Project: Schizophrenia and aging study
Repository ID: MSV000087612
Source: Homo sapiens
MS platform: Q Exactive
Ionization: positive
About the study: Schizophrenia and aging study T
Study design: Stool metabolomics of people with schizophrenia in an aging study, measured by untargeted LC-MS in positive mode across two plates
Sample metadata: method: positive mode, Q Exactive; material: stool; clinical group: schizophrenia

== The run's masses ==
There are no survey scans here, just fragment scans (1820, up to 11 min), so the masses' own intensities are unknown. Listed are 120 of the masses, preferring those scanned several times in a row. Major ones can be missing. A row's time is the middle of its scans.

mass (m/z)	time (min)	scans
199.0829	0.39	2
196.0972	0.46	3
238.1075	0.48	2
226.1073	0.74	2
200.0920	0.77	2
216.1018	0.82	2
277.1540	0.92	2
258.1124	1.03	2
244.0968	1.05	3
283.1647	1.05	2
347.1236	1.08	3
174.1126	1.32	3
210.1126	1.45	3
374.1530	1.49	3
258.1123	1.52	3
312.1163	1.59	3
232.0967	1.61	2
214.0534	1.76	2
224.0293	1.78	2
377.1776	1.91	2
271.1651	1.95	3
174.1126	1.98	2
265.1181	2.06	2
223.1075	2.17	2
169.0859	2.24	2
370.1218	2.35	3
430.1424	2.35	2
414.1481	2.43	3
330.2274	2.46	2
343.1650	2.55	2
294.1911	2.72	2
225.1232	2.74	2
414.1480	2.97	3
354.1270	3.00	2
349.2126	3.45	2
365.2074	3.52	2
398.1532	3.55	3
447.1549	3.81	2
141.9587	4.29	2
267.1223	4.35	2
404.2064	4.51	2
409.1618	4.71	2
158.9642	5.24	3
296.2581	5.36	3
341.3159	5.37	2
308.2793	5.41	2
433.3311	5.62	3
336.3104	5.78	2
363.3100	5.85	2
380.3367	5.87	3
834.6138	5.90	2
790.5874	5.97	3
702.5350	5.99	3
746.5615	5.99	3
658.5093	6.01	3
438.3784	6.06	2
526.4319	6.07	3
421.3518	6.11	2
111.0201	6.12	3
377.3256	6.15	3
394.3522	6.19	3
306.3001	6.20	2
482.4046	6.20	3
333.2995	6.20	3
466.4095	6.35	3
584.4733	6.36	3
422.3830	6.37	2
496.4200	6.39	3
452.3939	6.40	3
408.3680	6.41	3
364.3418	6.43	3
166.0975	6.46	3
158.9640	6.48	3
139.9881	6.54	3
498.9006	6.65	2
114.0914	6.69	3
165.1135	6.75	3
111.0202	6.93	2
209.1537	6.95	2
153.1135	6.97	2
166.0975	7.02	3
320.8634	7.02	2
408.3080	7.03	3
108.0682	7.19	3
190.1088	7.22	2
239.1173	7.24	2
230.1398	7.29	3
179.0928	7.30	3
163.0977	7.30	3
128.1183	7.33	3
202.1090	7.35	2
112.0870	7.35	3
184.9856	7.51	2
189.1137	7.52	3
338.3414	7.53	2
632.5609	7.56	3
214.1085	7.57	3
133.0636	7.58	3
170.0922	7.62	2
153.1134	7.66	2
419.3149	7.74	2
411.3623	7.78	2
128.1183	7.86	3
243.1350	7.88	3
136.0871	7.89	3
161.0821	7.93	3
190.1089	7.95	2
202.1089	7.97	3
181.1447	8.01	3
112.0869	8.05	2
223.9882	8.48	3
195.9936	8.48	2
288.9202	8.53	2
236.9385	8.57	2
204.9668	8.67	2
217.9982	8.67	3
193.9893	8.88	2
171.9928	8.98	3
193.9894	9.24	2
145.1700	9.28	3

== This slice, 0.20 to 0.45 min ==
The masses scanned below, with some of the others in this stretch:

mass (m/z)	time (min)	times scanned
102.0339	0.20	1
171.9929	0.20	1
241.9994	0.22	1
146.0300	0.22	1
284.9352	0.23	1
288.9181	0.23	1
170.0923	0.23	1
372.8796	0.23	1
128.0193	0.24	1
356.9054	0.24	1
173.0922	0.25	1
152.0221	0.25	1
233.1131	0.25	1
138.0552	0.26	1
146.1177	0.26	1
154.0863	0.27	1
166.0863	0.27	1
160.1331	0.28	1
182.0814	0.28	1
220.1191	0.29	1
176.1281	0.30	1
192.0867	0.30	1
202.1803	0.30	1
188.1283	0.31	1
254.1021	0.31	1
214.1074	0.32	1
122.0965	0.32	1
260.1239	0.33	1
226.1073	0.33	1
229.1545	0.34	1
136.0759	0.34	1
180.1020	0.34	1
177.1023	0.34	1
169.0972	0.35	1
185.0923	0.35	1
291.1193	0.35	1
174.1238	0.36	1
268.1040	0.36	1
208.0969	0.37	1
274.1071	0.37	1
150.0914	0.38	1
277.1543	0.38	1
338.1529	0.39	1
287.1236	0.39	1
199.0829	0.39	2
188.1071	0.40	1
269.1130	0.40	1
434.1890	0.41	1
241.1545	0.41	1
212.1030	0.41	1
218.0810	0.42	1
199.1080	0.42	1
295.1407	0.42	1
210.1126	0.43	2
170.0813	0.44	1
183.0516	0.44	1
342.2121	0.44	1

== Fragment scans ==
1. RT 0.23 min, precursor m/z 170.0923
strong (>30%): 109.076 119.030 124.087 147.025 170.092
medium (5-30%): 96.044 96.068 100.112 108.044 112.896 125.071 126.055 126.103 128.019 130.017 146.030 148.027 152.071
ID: C7H12N3O2+; most likely C7H11N3O2 as [M+H]+. No structure assigned. Estimated probability 0.91.
Peak assignments: 96.044: C5H6NO+ (C2H6N2O lost); 108.044: C6H6NO+ (CH6N2O lost); 109.076: C6H9N2+ (CH3NO2 lost); 124.087: C6H10N3+ (CH2O2 lost); 125.071: C6H9N2O+ (CH3NO lost); 126.055: C6H8NO2+ (CH4N2 lost); 126.103: C6H12N3+ (CO2 lost); 170.092: precursor

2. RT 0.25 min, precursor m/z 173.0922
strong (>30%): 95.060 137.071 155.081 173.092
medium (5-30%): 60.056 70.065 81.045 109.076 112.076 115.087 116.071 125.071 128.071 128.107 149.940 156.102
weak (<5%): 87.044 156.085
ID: The ion is C7H13N2O3+. Estimated probability 0.98.
Peak assignments: 70.065: C4H8N+; 81.045: C4H5N2+ (C3H8O3 lost); 87.044: C4H7O2+ (C3H6N2O lost); 95.060: C5H7N2+ (C2H6O3 lost); 109.076: C6H9N2+ (CH2O2 + H2O lost); 112.076: C6H10NO+ (CH3NO2 lost); 115.087: C5H11N2O+ (C2H2O2 lost); 116.071: C5H10NO2+ (C2H3NO lost); 125.071: C6H9N2O+ (CH4O2 lost); 128.071: C6H10NO2+ (CH3NO lost); 137.071: C7H9N2O+ (2 H2O lost); 155.081: C7H11N2O2+ (H2O lost); 173.092: precursor

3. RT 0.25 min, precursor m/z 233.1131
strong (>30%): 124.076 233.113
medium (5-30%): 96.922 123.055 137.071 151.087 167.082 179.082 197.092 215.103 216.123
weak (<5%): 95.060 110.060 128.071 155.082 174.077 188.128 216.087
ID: C9H17N2O5+; most likely C9H16N2O5 as [M+H]+. No structure assigned. Estimated probability 0.94.
Peak assignments: 95.060: C5H7N2+; 110.060: C6H8NO+; 123.055: C6H7N2O+; 124.076: C7H10NO+; 128.071: C6H10NO2+; 137.071: C7H9N2O+; 151.087: C8H11N2O+; 155.082: C7H11N2O2+ (C2H6O3 lost); 167.082: C8H11N2O2+; 179.082: C9H11N2O2+ (3 H2O lost); 197.092: C9H13N2O3+ (2 H2O lost); 215.103: C9H15N2O4+ (H2O lost); 216.087: C9H14NO5+ (NH3 lost); 233.113: precursor
Candidates for C9H16N2O5 [M+H]+, with the chance of each: 0.44 CC(O)c1ncc(C(O)C(O)C(O)CO)[nH]1; 0.56 none of these

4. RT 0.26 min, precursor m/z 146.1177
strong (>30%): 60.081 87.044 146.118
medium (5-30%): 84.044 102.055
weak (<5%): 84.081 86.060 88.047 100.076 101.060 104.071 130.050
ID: The ion is C7H16NO2+. Estimated probability 1.00.
Peak assignments: 60.081: C3H10N+ (C4H6O2 lost); 84.044: C4H6NO+; 87.044: C4H7O2+ (C3H9N lost); 101.060: C5H9O2+ (C2H7N lost); 102.055: C4H8NO2+ (C3H8 lost); 146.118: precursor

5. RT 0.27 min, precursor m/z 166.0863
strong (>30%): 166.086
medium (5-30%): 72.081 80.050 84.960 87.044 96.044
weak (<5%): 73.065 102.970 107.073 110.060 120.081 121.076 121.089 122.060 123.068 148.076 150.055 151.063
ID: C9H12NO2+; most likely C9H11NO2 as [M+H]+. No structure assigned. Estimated probability 0.73.
Peak assignments: 73.065: C4H9O+ (C5H3NO lost); 80.050: C5H6N+ (C4H6O2 lost); 87.044: C4H7O2+ (C5H5N lost); 96.044: C5H6NO+ (C4H6O lost); 110.060: C6H8NO+ (C3H4O lost); 120.081: C8H10N+ (CH2O2 lost); 121.089: C8H11N+•; 122.060: C7H8NO+ (C2H4O lost); 148.076: C9H10NO+ (H2O lost); 150.055: C8H8NO2+ (CH4 lost); 166.086: precursor
Candidates for C9H11NO2 [M+H]+, with the chance of each: 0.17 4-(Dimethylamino)benzoic acid, CN(C)c1ccc(C(=O)O)cc1; 0.83 none of these

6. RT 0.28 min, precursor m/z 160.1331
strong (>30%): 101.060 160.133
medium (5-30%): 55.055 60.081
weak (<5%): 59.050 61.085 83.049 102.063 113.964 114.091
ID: The ion is C8H18NO2+. Estimated probability 1.00.
Peak assignments: 55.055: C4H7+; 60.081: C3H10N+; 83.049: C5H7O+; 101.060: C5H9O2+ (C3H9N lost); 114.091: C6H12NO+ (C2H6O lost); 160.133: precursor

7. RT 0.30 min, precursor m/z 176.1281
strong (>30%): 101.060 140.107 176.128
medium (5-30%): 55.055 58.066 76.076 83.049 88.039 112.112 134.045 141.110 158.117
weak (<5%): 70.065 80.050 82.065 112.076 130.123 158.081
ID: C8H18NO3+; most likely C8H17NO3 as [M+H]+. No structure assigned. Estimated probability 0.96.
Peak assignments: 55.055: C4H7+; 58.066: C3H8N+; 70.065: C4H8N+; 76.076: C3H10NO+; 80.050: C5H6N+; 82.065: C5H8N+; 83.049: C5H7O+; 88.039: C3H6NO2+ (C5H12O lost); 101.060: C5H9O2+ (C3H9NO lost); 112.076: C6H10NO+; 112.112: C7H14N+ (CH2O2 + H2O lost); 130.123: C7H16NO+ (CH2O2 lost); 140.107: C8H14NO+ (2 H2O lost); 158.117: C8H16NO2+ (H2O lost); 176.128: precursor
Candidates for C8H17NO3 [M+H]+, with the chance of each: 0.33 5-(2-hydroxypropylamino)pentanoic acid, CC(O)CNCCCCC(=O)O; 0.06 5-(1-hydroxypropan-2-ylamino)pentanoic acid, CC(CO)NCCCCC(=O)O; 0.61 none of these

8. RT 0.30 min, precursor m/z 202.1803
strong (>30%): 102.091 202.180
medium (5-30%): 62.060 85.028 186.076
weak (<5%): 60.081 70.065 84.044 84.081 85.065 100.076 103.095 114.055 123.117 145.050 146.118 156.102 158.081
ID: C11H23NO2, [M+H]+: 4-Hydroxy-1-(2-hydroxyethyl)-2,2,6,6-tetramethylpiperidine or an isomer (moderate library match). CC1(C)CC(O)CC(C)(C)N1CCO.
Peak assignments: 62.060: C2H8NO+; 84.081: C5H10N+; 85.065: C5H9O+; 102.091: C5H12NO+; 123.117: C9H15+; 146.118: C7H16NO2+ (C4H8 lost); 202.180: precursor

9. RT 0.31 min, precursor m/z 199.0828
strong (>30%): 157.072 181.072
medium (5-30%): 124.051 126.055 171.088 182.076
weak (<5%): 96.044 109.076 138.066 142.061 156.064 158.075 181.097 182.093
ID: C7H11N4O3+; most likely C7H10N4O3 as [M+H]+. No structure assigned. Estimated probability 0.99. Class: Organonitrogen compounds.
Peak assignments: 109.076: C6H9N2+ (CH2N2O3 lost); 124.051: C5H6N3O+ (C2H5NO2 lost); 126.055: C6H8NO2+ (CH3N3O lost); 138.066: C6H8N3O+ (CH3NO2 lost); 157.072: C5H9N4O2+ (C2H2O lost); 171.088: C6H11N4O2+ (CO lost); 181.072: C7H9N4O2+ (H2O lost)

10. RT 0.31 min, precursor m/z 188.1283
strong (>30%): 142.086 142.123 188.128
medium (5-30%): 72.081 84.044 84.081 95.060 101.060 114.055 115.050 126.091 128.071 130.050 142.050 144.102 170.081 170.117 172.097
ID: C9H18NO3+; most likely C9H17NO3 as [M+H]+. No structure assigned. Estimated probability 0.91.
Peak assignments: 72.081: C4H10N+; 84.044: C4H6NO+; 84.081: C5H10N+; 101.060: C5H9O2+ (C4H9NO lost); 114.055: C5H8NO2+ (C4H10O lost); 126.091: C7H12NO+ (C2H6O2 lost); 128.071: C6H10NO2+ (C3H8O lost); 130.050: C5H8NO3+ (C4H10 lost); 142.086: C7H12NO2+ (C2H6O lost); 142.123: C8H16NO+ (CH2O2 lost); 144.102: C7H14NO2+ (C2H4O lost); 170.117: C9H16NO2+ (H2O lost); 172.097: C8H14NO3+ (CH4 lost); 188.128: precursor

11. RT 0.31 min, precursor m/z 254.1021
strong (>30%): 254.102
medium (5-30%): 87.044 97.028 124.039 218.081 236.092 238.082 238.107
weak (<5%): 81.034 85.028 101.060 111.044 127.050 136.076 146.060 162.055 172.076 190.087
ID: The ion is C12H16NO5+. Estimated probability 0.99.
Peak assignments: 81.034: C5H5O+; 85.028: C4H5O2+; 87.044: C4H7O2+; 97.028: C5H5O2+; 101.060: C5H9O2+; 111.044: C6H7O2+; 124.039: C6H6NO2+; 136.076: C8H10NO+; 146.060: C9H8NO+; 162.055: C9H8NO2+ (C3H8O3 lost); 172.076: C11H10NO+; 190.087: C11H12NO2+ (CH2O2 + H2O lost); 218.081: C12H12NO3+ (2 H2O lost); 236.092: C12H14NO4+ (H2O lost); 254.102: precursor

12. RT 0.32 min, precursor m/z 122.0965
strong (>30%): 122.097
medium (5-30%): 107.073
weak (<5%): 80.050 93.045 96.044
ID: C8H12N+; most likely C8H11N as [M+H]+. No structure assigned. Estimated probability 0.98.
Peak assignments: 80.050: C5H6N+ (C3H6 lost); 107.073: C7H9N+•; 122.097: precursor
Candidates for C8H11N [M+H]+, with the chance of each: 0.30 N,N-Dimethylaniline, CN(C)c1ccccc1; 0.05 2,4,6-Trimethylpyridine, Cc1cc(C)nc(C)c1; 0.04 2-Ethyl-5-methylpyridine, CCc1ccc(C)cn1; 0.61 none of these

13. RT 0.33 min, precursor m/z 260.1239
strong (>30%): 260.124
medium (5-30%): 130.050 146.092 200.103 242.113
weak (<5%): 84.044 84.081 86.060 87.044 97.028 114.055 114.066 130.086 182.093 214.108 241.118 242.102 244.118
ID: Ion formula probably C10H18N3O5+. Estimated probability 0.59.
Peak assignments: 84.044: C4H6NO+; 84.081: C5H10N+; 86.060: C4H8NO+; 87.044: C4H7O2+; 97.028: C5H5O2+; 114.055: C5H8NO2+; 114.066: C4H8N3O+; 130.050: C5H8NO3+; 130.086: C6H12NO2+; 146.092: C5H12N3O2+; 182.093: C8H12N3O2+ (C2H6O3 lost); 200.103: C8H14N3O3+ (C2H4O2 lost); 242.113: C10H16N3O4+ (H2O lost); 260.124: precursor

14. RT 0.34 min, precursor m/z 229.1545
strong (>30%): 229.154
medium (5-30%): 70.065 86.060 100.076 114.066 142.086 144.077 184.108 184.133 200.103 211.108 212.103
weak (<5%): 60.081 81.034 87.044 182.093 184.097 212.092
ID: The ion is C11H21N2O3+. A better scan would help confirm this. Estimated probability 0.96.
Peak assignments: 60.081: C3H10N+; 70.065: C4H8N+; 81.034: C5H5O+; 86.060: C4H8NO+; 87.044: C4H7O2+; 100.076: C5H10NO+; 142.086: C7H12NO2+ (C4H9NO lost); 184.097: C9H14NO3+ (C2H7N lost); 184.133: C10H18NO2+ (CH3NO lost); 229.154: precursor

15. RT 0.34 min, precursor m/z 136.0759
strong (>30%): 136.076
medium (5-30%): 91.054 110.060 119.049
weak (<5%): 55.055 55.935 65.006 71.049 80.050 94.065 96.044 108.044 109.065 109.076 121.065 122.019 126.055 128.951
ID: The ion is C8H10NO+. Estimated probability 1.00.
Peak assignments: 55.055: C4H7+ (C4H3NO lost); 71.049: C4H7O+ (C4H3N lost); 80.050: C5H6N+ (C3H4O lost); 91.054: C7H7+ (CH3NO lost); 94.065: C6H8N+ (C2H2O lost); 96.044: C5H6NO+ (C3H4 lost); 108.044: C6H6NO+ (C2H4 lost); 109.065: C7H9O+ (HCN lost); 110.060: C6H8NO+ (C2H2 lost); 119.049: C8H7O+ (NH3 lost); 136.076: precursor

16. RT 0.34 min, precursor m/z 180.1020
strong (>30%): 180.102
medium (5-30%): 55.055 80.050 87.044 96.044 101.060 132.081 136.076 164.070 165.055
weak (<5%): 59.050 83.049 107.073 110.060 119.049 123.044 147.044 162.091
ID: The ion is C10H14NO2+. Estimated probability 0.99.
Peak assignments: 55.055: C4H7+; 59.050: C3H7O+; 80.050: C5H6N+; 83.049: C5H7O+ (C5H7NO lost); 87.044: C4H7O2+ (C6H7N lost); 96.044: C5H6NO+ (C5H8O lost); 101.060: C5H9O2+ (C5H5N lost); 107.073: C7H9N+•; 110.060: C6H8NO+ (C4H6O lost); 119.049: C8H7O+ (C2H7NO lost); 123.044: C7H7O2+ (C3H7N lost); 132.081: C9H10N+ (CH4O2 lost); 136.076: C8H10NO+ (C2H4O lost); 162.091: C10H12NO+ (H2O lost); 164.070: C9H10NO2+ (CH4 lost); 180.102: precursor
Candidates for C10H14NO2 [M]+, with the chance of each: 0.26 carboxybutylpyridinium, O=C(O)CCCC[n+]1ccccc1; 0.74 none of these

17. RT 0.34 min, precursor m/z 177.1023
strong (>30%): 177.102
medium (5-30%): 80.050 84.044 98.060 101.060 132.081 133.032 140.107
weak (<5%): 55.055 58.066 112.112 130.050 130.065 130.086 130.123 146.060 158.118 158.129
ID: C10H13N2O+; most likely C10H12N2O as [M+H]+. No structure assigned. Estimated probability 0.90. Class: Pyridines and derivatives.
Peak assignments: 55.055: C4H7+; 58.066: C3H8N+; 80.050: C5H6N+ (C5H7NO lost); 84.044: C4H6NO+ (C6H7N lost); 98.060: C5H8NO+ (C5H5N lost); 130.065: C9H8N+ (CH5NO lost); 132.081: C9H10N+ (CH3NO lost); 146.060: C9H8NO+ (CH5N lost); 177.102: precursor
Candidates for C10H12N2O [M+H]+, with the chance of each: 0.26 cotinine, CN1C(=O)CCC1c1cccnc1; 0.74 none of these

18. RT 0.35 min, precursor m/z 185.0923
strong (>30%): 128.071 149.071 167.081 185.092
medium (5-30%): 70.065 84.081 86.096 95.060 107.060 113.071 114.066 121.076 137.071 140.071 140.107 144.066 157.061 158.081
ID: C8H13N2O3+; most likely C8H12N2O3 as [M+H]+. No structure assigned. Estimated probability 0.81.
Peak assignments: 70.065: C4H8N+; 84.081: C5H10N+; 86.096: C5H12N+ (C3HNO3 lost); 95.060: C5H7N2+ (C3H6O3 lost); 107.060: C6H7N2+ (C2H6O3 lost); 113.071: C5H9N2O+ (C3H4O2 lost); 121.076: C7H9N2+ (CH2O2 + H2O lost); 128.071: C6H10NO2+ (C2H3NO lost); 137.071: C7H9N2O+ (CH4O2 lost); 140.071: C7H10NO2+ (CH3NO lost); 144.066: C6H10NO3+ (C2H3N lost); 149.071: C8H9N2O+ (2 H2O lost); 157.061: C6H9N2O3+ (C2H4 lost); 158.081: C7H12NO3+ (HCN lost); 167.081: C8H11N2O2+ (H2O lost); 185.092: precursor

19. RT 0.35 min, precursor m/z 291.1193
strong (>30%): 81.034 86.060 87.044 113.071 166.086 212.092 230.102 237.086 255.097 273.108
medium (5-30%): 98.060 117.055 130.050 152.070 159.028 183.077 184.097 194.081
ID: Mass differences fit H2O to 273.108. Fragments with one fitting formula: 152.070 C8H10NO2+, 130.050 C5H8NO3+, 117.055 C5H9O3+, 113.071 C5H9N2O+, 98.060 C5H8NO+, 87.044 C4H7O2+, 86.060 C4H8NO+, 81.034 C5H5O+. Formula: undetermined. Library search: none.

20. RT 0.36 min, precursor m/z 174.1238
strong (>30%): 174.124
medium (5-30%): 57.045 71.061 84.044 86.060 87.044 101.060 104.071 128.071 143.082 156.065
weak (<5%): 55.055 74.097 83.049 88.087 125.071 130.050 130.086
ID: C7H16N3O2+; most likely C7H15N3O2 as [M+H]+. No structure assigned. Estimated probability 0.93.
Peak assignments: 55.055: C4H7+; 57.045: C2H5N2+; 71.061: C3H7N2+; 74.097: C4H12N+; 83.049: C5H7O+ (C2H9N3O lost); 84.044: C4H6NO+ (C3H10N2O lost); 86.060: C4H8NO+ (C3H8N2O lost); 87.044: C4H7O2+ (C3H9N3 lost); 88.087: C3H10N3+ (C4H6O2 lost); 101.060: C5H9O2+ (C2H7N3 lost); 104.071: C4H10NO2+ (C3H6N2 lost); 125.071: C6H9N2O+; 128.071: C6H10NO2+ (CH6N2 lost); 130.086: C6H12NO2+ (CH4N2 lost); 143.082: C6H11N2O2+ (CH5N lost); 174.124: precursor
Candidates for C7H15N3O2 [M+H]+, with the chance of each: 0.22 CN=C(NC)NCCCC(=O)O (in silico); 0.78 none of these

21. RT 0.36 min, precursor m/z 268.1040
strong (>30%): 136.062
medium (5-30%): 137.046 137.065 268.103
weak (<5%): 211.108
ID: C10H13N5O4, seen as [M+H]+; assigned to Adenosine, Nc1ncnc2c1ncn2C1OC(CO)C(O)C1O. Estimated probability 0.91. Class: Purine nucleosides.
Peak assignments: 136.062: C5H6N5+ protonated adenine; 137.046: C5H5N4O+; 268.103: precursor
Candidates for C10H13N5O4 [M+H]+, with the chance of each: 0.91 Adenosine, Nc1ncnc2c1ncn2C1OC(CO)C(O)C1O; 0.09 none of these

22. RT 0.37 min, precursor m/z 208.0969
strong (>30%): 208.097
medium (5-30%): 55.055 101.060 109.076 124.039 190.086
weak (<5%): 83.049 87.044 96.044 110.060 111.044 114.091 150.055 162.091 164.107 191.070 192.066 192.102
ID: The ion is C11H14NO3+. Estimated probability 0.98.
Peak assignments: 55.055: C4H7+; 83.049: C5H7O+; 87.044: C4H7O2+; 96.044: C5H6NO+; 101.060: C5H9O2+; 110.060: C6H8NO+ (C5H6O2 lost); 111.044: C6H7O2+ (C5H7NO lost); 124.039: C6H6NO2+ (C5H8O lost); 150.055: C8H8NO2+ (C3H6O lost); 162.091: C10H12NO+ (CH2O2 lost); 164.107: C10H14NO+ (CO2 lost); 190.086: C11H12NO2+ (H2O lost); 191.070: C11H11O3+ (NH3 lost); 192.066: C10H10NO3+ (CH4 lost); 208.097: precursor

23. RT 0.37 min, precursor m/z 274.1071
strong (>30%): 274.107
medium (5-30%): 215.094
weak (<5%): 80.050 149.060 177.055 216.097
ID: Ion formula probably C15H16NO4+. Estimated probability 0.64.
Peak assignments: 80.050: C5H6N+; 215.094: C13H13NO2+•; 274.107: precursor

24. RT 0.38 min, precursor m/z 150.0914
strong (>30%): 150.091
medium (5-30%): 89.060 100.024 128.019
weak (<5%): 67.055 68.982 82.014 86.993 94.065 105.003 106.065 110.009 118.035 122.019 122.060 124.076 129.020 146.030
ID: Ion formula probably C9H12NO+.

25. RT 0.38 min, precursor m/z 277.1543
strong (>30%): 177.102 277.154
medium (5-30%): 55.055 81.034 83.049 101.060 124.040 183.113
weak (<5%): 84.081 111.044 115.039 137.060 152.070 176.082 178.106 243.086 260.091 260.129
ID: C15H21N2O3+; most likely C15H20N2O3 as [M+H]+. No structure assigned. Estimated probability 0.80.
Peak assignments: 55.055: C4H7+; 81.034: C5H5O+; 83.049: C5H7O+; 84.081: C5H10N+; 101.060: C5H9O2+; 111.044: C6H7O2+; 115.039: C5H7O3+; 124.040: C6H6NO2+; 137.060: C8H9O2+; 152.070: C8H10NO2+; 177.102: C10H13N2O+; 183.113: C9H15N2O2+ (C6H6O lost); 260.129: C15H18NO3+ (NH3 lost); 277.154: precursor

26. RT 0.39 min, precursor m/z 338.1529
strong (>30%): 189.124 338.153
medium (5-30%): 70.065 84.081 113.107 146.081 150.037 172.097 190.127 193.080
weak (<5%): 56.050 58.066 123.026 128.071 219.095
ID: C16H24N3O3S+; most likely C16H23N3O3S as [M+H]+. No structure assigned. Estimated probability 0.95.
Peak assignments: 70.065: C4H8N+; 84.081: C5H10N+; 113.107: C6H13N2+; 128.071: C6H10NO2+; 146.081: C6H12NO3+; 150.037: C8H8NS+; 172.097: C8H14NO3+; 189.124: C8H17N2O3+; 193.080: C10H13N2S+; 338.153: precursor

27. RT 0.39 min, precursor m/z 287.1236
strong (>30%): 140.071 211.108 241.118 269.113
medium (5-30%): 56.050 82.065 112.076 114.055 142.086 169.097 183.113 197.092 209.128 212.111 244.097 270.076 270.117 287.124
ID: C12H19N2O6+; most likely C12H18N2O6 as [M+H]+. No structure assigned. Estimated probability 0.81.
Peak assignments: 56.050: C3H6N+; 82.065: C5H8N+; 112.076: C6H10NO+; 114.055: C5H8NO2+; 140.071: C7H10NO2+; 142.086: C7H12NO2+; 169.097: C8H13N2O2+; 183.113: C9H15N2O2+; 197.092: C9H13N2O3+ (C3H6O3 lost); 209.128: C11H17N2O2+ (CH2O4 lost); 211.108: C10H15N2O3+ (C2H4O3 lost); 241.118: C11H17N2O4+ (CH2O2 lost); 269.113: C12H17N2O5+ (H2O lost); 287.124: precursor

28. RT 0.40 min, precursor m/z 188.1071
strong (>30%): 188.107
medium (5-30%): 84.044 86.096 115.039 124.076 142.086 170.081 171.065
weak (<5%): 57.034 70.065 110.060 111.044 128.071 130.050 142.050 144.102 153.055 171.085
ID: Ion formula probably C12H14NO+. Another ion of the same compound would help confirm this.

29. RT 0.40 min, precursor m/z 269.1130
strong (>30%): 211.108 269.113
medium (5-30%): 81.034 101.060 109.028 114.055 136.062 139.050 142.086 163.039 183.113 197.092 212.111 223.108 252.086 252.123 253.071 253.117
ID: Appears at about the same time as scan 27, and together they fit one molecule, C12H18N2O6, as [M+H]+ there and [M+H-H2O]+ here. The ion is then C12H17N2O5+.
Peak assignments: 81.034: C5H5O+; 101.060: C5H9O2+; 109.028: C6H5O2+; 114.055: C5H8NO2+; 139.050: C6H7N2O2+; 142.086: C7H12NO2+; 163.039: C9H7O3+; 183.113: C9H15N2O2+ (C3H2O3 lost); 197.092: C9H13N2O3+ (C3H4O2 lost); 211.108: C10H15N2O3+ (C2H2O2 lost); 223.108: C11H15N2O3+ (CH2O2 lost); 252.086: C12H14NO5+ (NH3 lost); 269.113: precursor

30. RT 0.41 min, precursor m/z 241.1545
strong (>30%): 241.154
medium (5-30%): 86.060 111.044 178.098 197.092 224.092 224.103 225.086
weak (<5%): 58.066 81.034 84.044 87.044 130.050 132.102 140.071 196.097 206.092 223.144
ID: The ion is C12H21N2O3+. A better scan would help confirm this. Estimated probability 0.93.
Peak assignments: 58.066: C3H8N+; 81.034: C5H5O+; 84.044: C4H6NO+; 86.060: C4H8NO+; 87.044: C4H7O2+; 111.044: C6H7O2+; 130.050: C5H8NO3+; 132.102: C6H14NO2+; 140.071: C7H10NO2+; 196.097: C10H14NO3+ (C2H7N lost); 197.092: C9H13N2O3+ (C3H8 lost); 223.144: C12H19N2O2+ (H2O lost); 241.154: precursor

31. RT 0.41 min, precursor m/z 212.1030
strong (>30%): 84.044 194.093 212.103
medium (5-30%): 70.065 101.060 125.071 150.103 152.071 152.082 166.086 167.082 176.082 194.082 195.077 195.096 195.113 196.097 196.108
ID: C9H14N3O3+; most likely C9H13N3O3 as [M+H]+. No structure assigned. Estimated probability 0.81.
Peak assignments: 70.065: C4H8N+; 84.044: C4H6NO+; 101.060: C5H9O2+; 125.071: C6H9N2O+ (C3H5NO2 lost); 150.103: C8H12N3+ (CH2O3 lost); 152.071: C8H10NO2+ (CH4N2O lost); 152.082: C7H10N3O+ (C2H4O2 lost); 167.082: C8H11N2O2+ (CH3NO lost); 176.082: C9H10N3O+ (2 H2O lost); 194.093: C9H12N3O2+ (H2O lost); 195.077: C9H11N2O3+ (NH3 lost); 212.103: precursor

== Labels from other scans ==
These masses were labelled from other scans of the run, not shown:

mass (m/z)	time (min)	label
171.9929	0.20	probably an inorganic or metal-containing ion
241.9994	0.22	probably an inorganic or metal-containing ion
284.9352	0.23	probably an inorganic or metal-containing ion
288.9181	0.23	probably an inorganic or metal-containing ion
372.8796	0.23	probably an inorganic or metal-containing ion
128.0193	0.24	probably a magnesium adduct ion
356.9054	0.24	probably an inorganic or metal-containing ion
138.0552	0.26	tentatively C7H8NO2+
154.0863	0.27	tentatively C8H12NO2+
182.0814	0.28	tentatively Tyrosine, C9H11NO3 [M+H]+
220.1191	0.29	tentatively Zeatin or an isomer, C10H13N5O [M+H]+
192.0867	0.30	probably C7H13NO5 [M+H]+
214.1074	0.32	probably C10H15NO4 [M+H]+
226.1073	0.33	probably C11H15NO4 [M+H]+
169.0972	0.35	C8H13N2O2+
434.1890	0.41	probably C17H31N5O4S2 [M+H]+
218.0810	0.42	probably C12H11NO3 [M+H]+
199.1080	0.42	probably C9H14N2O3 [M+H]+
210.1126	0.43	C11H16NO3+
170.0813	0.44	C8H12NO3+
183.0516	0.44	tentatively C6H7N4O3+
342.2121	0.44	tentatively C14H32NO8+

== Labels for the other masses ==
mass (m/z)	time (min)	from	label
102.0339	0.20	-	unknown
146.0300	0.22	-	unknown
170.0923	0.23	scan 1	probably C7H11N3O2 [M+H]+
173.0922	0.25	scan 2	C7H13N2O3+
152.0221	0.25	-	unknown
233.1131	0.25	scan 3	probably C9H16N2O5 [M+H]+
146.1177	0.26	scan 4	C7H16NO2+
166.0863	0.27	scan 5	probably C9H11NO2 [M+H]+
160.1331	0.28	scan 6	C8H18NO2+
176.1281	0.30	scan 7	probably C8H17NO3 [M+H]+
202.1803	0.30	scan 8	tentatively 4-Hydroxy-1-(2-hydroxyethyl)-2,2,6,6-tetramethylpiperidine or an isomer, C11H23NO2 [M+H]+, usually a lab contaminant
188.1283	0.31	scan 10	probably C9H17NO3 [M+H]+
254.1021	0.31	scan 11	C12H16NO5+
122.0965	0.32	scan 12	probably C8H11N [M+H]+
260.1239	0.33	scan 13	tentatively C10H18N3O5+
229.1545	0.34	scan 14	probably C11H21N2O3+
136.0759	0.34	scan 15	C8H10NO+
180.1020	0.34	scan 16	C10H14NO2+
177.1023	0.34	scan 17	probably C10H12N2O [M+H]+
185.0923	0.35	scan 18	probably C8H12N2O3 [M+H]+
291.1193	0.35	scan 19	unknown
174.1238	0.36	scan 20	probably C7H15N3O2 [M+H]+
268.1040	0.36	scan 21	Adenosine, C10H13N5O4 [M+H]+
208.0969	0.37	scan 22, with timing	probably [M+H-H2O]+ of the molecule that gives 226.1073 (C11H15NO4)
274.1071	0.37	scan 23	tentatively C15H16NO4+
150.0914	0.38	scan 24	tentatively C9H12NO+
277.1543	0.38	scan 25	probably C15H20N2O3 [M+H]+
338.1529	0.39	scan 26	probably C16H23N3O3S [M+H]+
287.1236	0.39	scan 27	probably C12H18N2O6 [M+H]+
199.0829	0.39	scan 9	probably C7H10N4O3 [M+H]+
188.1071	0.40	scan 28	tentatively C12H14NO+
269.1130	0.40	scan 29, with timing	probably [M+H-H2O]+ of the molecule that gives 287.1236 (C12H18N2O6)
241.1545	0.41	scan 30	probably C12H21N2O3+
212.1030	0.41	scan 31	probably C9H13N3O3 [M+H]+
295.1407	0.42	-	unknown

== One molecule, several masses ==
- At 0.33 min, 2 masses probably come from one molecule, C11H15NO4: 226.1073 [M+H]+ and 208.0969 [M+H-H2O]+.
- At 0.39 min, 2 masses probably come from one molecule, C12H18N2O6: 287.1236 [M+H]+ and 269.1130 [M+H-H2O]+.